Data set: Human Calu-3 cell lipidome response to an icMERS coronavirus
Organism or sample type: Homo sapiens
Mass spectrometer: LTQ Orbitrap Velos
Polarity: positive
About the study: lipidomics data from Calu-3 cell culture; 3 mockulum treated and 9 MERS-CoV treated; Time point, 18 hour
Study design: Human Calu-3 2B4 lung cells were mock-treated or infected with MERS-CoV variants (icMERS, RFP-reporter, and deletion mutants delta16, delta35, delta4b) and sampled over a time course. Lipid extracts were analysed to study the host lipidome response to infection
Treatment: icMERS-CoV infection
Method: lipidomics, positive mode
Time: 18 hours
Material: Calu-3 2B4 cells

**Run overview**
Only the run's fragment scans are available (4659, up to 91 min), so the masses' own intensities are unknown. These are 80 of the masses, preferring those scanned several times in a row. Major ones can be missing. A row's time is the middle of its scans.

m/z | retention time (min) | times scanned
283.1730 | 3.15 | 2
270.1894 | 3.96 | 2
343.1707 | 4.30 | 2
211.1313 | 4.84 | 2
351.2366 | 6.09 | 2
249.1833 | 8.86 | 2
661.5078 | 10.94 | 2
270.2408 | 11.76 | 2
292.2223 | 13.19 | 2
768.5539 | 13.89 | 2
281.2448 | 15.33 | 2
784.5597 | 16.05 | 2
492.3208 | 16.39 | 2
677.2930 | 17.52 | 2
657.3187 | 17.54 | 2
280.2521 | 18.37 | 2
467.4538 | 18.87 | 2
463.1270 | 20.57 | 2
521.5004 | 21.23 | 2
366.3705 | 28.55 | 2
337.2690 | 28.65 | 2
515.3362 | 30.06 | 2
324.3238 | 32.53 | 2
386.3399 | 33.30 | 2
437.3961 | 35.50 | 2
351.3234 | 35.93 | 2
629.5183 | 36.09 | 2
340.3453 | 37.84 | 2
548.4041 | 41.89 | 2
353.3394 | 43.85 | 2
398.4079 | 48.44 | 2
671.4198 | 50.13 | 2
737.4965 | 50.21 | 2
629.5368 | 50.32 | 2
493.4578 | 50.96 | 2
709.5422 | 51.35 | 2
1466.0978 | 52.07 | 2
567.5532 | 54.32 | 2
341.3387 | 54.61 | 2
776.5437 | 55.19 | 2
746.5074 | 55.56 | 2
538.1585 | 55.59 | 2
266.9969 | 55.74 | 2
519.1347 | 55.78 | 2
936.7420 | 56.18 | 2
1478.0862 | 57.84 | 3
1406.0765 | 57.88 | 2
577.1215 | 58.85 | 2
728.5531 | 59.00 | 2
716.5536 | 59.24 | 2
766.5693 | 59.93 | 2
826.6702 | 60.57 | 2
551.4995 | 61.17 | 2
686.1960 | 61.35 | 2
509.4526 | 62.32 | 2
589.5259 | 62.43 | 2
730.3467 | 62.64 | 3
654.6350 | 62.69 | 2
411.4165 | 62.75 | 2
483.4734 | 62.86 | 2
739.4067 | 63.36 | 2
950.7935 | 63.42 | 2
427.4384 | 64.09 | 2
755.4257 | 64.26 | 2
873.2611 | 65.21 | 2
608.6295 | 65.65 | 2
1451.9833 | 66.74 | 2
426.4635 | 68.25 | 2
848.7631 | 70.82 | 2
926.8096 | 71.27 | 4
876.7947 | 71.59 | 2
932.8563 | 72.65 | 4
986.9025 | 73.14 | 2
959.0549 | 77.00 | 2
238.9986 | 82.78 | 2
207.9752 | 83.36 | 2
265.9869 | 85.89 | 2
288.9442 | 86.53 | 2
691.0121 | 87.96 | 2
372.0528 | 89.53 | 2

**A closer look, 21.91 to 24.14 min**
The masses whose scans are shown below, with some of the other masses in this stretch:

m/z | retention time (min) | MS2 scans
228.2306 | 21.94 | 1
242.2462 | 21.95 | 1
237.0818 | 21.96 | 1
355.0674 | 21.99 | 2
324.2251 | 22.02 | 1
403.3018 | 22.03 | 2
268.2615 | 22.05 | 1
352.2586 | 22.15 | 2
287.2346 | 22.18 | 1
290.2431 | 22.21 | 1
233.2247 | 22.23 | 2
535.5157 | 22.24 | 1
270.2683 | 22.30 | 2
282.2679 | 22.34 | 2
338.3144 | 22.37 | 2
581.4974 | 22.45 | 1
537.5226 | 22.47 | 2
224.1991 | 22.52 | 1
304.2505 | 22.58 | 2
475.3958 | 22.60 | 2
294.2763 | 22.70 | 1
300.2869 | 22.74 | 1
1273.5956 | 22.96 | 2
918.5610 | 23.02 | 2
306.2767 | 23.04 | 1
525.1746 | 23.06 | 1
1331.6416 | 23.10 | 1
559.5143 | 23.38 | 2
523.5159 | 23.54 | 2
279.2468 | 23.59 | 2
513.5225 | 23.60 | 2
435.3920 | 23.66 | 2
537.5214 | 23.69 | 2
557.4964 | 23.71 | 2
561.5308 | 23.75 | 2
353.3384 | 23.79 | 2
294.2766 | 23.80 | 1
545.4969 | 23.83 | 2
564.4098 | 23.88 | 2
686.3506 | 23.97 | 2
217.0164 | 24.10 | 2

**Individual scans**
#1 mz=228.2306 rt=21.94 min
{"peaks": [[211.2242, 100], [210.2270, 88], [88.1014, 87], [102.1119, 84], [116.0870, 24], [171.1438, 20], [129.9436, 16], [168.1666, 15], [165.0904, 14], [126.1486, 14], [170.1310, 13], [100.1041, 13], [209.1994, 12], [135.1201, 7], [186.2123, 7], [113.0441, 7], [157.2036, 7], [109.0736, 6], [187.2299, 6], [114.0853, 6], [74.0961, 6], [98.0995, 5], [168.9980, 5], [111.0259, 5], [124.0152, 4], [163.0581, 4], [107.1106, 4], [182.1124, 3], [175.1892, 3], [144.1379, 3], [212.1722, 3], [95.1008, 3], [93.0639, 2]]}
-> Best ion formula, uncertain: C14H30NO+. A better scan would help confirm this. Some main peaks are unassigned, so the spectrum may be mixed.

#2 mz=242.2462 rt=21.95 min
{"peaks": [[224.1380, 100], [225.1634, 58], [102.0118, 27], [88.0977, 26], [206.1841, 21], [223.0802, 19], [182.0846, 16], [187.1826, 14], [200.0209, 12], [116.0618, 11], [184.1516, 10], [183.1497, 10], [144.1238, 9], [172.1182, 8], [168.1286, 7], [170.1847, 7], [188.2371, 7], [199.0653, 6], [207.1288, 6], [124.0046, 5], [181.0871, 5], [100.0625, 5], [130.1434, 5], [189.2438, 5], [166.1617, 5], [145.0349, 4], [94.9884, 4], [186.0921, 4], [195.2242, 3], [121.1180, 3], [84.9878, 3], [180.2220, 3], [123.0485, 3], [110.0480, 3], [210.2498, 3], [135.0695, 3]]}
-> No confident formula. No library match.

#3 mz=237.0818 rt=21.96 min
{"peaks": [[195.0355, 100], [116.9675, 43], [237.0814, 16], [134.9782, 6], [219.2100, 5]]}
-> Likely inorganic or metal-containing ion.

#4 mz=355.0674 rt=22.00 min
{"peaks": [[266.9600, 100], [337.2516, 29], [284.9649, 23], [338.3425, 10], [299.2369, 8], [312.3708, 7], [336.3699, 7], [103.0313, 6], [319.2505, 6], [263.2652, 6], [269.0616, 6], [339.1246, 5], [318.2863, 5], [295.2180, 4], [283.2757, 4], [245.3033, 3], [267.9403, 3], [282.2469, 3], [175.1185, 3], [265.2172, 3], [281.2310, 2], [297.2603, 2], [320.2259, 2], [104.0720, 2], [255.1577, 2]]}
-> Likely siloxane background ion. A better scan would help confirm this.

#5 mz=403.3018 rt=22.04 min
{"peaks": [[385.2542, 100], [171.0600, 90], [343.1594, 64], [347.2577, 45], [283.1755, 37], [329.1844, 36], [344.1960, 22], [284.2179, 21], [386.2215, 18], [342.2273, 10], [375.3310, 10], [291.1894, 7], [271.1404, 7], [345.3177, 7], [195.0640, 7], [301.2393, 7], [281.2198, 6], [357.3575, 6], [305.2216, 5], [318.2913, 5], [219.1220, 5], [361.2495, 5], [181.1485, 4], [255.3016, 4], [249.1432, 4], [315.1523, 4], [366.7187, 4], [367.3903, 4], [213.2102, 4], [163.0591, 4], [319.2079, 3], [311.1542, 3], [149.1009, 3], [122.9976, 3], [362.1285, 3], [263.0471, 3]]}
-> Best ion formula, uncertain: C22H43O6+. A better scan would help confirm this. Some main peaks are unassigned, so the spectrum may be mixed.

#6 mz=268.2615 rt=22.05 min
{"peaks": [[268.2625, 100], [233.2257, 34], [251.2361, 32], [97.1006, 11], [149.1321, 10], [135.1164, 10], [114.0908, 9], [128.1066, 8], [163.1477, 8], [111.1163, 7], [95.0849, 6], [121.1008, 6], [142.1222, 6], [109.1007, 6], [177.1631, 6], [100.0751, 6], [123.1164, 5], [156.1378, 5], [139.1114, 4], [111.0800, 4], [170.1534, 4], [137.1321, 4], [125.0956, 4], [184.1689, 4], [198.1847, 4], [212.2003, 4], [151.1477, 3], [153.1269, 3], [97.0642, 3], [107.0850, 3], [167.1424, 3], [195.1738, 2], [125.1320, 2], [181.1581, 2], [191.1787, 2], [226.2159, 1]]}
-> Precursor loses NH3 to 251.2361, H2O + NH3 to 233.2257, C4H8 to 212.2003. Assigned ions: 251.2361 C17H31O+, 233.2257 C17H29+, 97.1006 C7H13+. Likely the lipid FA 17:1 amide (C17H33NO, [M+H]+).

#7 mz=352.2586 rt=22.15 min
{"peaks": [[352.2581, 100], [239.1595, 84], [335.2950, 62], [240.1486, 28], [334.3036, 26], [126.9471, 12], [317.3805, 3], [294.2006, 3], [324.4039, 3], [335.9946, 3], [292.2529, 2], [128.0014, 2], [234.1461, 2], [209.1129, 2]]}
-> Best ion formula, uncertain: C22H35NNaO+. Another ion of the same compound would help confirm this.

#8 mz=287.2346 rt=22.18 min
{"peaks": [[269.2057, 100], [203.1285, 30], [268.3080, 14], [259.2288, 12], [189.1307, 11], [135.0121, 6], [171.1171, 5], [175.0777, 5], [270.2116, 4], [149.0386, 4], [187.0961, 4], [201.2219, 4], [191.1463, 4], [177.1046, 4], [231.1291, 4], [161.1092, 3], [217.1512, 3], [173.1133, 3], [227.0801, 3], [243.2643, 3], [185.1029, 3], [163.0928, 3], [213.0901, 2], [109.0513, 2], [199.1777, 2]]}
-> The ion is C20H31O+. A better scan would help confirm this. Some main peaks are unassigned, so the spectrum may be mixed.

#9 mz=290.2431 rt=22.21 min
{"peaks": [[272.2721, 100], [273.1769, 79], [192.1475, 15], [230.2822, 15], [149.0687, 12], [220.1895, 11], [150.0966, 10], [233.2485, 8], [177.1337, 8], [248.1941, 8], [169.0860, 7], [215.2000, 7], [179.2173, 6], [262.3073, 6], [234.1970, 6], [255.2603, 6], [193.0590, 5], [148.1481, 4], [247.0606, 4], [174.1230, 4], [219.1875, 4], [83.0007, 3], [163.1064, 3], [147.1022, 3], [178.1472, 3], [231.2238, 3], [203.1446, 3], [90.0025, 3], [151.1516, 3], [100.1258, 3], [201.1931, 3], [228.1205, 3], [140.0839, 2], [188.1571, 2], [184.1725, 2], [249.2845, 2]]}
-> The ion is C17H33NNaO+. Another ion of the same compound would help confirm this. Some main peaks are unassigned, so the spectrum may be mixed.

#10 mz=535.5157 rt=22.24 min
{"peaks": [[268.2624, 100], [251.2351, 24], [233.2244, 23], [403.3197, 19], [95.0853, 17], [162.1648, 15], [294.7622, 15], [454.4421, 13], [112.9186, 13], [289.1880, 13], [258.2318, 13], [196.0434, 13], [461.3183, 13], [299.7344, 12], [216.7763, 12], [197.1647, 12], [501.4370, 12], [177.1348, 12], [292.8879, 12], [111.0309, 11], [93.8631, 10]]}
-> Best ion formula, uncertain: C34H67N2O2+. Another ion of the same compound would help confirm this.

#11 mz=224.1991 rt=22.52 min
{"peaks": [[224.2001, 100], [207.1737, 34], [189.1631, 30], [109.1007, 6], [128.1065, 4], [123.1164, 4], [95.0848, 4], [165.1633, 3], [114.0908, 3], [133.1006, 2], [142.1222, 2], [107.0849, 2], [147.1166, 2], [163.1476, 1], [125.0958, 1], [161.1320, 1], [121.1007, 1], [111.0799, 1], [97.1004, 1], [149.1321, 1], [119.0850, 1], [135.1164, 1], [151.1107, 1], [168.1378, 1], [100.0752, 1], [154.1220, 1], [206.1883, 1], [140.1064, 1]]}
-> Precursor loses NH3 to 207.1737, H2O + NH3 to 189.1631. A weak lead: FA 14:2 amide, C14H25NO, [M+H]+.

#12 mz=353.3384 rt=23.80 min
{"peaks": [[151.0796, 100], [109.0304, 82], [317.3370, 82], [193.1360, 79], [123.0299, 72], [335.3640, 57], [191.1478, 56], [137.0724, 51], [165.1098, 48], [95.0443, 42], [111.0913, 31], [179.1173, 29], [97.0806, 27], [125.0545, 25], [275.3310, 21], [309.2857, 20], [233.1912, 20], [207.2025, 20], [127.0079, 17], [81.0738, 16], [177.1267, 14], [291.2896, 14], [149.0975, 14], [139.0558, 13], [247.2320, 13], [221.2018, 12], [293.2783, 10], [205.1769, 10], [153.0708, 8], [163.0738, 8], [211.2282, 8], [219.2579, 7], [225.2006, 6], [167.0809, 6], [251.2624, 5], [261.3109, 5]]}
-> The ion is C23H45O2+. A better scan would help confirm this. Some main peaks are unassigned, so the spectrum may be mixed.

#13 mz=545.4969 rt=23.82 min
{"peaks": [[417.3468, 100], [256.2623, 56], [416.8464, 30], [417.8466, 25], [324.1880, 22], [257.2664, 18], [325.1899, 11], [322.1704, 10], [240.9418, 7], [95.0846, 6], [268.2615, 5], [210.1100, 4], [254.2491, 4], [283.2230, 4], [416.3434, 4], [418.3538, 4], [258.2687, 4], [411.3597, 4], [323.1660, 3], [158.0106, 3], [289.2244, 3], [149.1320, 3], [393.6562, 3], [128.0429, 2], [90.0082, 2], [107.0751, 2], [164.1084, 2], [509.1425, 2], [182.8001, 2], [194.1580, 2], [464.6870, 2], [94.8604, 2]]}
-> Best ion formula, uncertain: C33H66N2NaO2+. Another ion of the same compound would help confirm this.

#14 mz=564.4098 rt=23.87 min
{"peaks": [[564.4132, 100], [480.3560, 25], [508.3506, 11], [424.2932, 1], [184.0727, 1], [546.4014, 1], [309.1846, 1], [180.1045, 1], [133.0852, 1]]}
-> Precursor loses C4H8 to 508.3506. Best ion formula, uncertain: C35H54N3O3+.

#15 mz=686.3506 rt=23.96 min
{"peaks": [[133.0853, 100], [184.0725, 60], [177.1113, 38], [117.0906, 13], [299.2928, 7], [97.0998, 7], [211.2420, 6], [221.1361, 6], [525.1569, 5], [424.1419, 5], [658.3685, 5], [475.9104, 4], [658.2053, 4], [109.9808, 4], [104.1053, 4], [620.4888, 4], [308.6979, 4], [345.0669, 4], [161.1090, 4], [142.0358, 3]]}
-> By mass alone: 133.0853 C6H13O3+, 117.0906 C6H13O2+. No confident formula. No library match.

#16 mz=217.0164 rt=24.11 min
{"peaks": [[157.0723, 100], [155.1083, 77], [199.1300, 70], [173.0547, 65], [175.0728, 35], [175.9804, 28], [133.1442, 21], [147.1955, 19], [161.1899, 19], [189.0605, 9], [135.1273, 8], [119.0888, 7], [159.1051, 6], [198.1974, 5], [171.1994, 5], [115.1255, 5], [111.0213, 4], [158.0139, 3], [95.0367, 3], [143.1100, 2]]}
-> No confident formula. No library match.

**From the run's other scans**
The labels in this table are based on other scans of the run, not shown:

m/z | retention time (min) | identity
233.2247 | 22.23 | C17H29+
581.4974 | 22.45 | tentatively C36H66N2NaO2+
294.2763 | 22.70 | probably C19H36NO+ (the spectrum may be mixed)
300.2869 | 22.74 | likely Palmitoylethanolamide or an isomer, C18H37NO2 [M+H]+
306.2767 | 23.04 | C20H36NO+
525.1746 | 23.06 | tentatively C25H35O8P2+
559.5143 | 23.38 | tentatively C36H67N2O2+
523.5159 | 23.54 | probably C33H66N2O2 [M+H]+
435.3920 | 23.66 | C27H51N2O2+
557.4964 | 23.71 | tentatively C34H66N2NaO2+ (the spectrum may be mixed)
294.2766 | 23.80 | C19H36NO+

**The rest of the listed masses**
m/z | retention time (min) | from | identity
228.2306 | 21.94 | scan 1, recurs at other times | tentatively C14H30NO+ (the spectrum may be mixed) (perhaps background, or a peak's tail)
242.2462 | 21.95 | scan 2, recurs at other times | no label (perhaps background, or a peak's tail)
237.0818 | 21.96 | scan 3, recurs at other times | probably an inorganic or metal-containing ion (perhaps background, or a peak's tail)
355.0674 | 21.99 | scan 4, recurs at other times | probably a siloxane background ion (perhaps background, or a peak's tail)
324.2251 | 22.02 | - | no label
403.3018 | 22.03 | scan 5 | tentatively C22H43O6+ (the spectrum may be mixed)
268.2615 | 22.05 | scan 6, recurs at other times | likely FA 17:1 amide, C17H33NO [M+H]+, usually a lab contaminant (perhaps background, or a peak's tail)
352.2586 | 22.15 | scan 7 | tentatively C22H35NNaO+
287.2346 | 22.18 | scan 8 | probably C20H31O+ (the spectrum may be mixed)
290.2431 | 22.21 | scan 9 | probably C17H33NNaO+ (the spectrum may be mixed)
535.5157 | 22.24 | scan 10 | tentatively C34H67N2O2+
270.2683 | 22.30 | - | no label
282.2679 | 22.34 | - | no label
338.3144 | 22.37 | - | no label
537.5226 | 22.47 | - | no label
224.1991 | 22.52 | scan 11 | tentatively FA 14:2 amide, C14H25NO [M+H]+
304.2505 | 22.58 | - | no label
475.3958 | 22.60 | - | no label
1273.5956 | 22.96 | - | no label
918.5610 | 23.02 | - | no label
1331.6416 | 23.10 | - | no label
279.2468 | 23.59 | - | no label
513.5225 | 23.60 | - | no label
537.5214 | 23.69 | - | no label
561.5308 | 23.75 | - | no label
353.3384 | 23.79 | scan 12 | probably C23H45O2+ (the spectrum may be mixed)
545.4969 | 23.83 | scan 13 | tentatively C33H66N2NaO2+
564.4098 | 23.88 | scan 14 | tentatively C35H54N3O3+
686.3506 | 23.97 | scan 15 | no label
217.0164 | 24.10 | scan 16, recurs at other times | no label (perhaps background, or a peak's tail)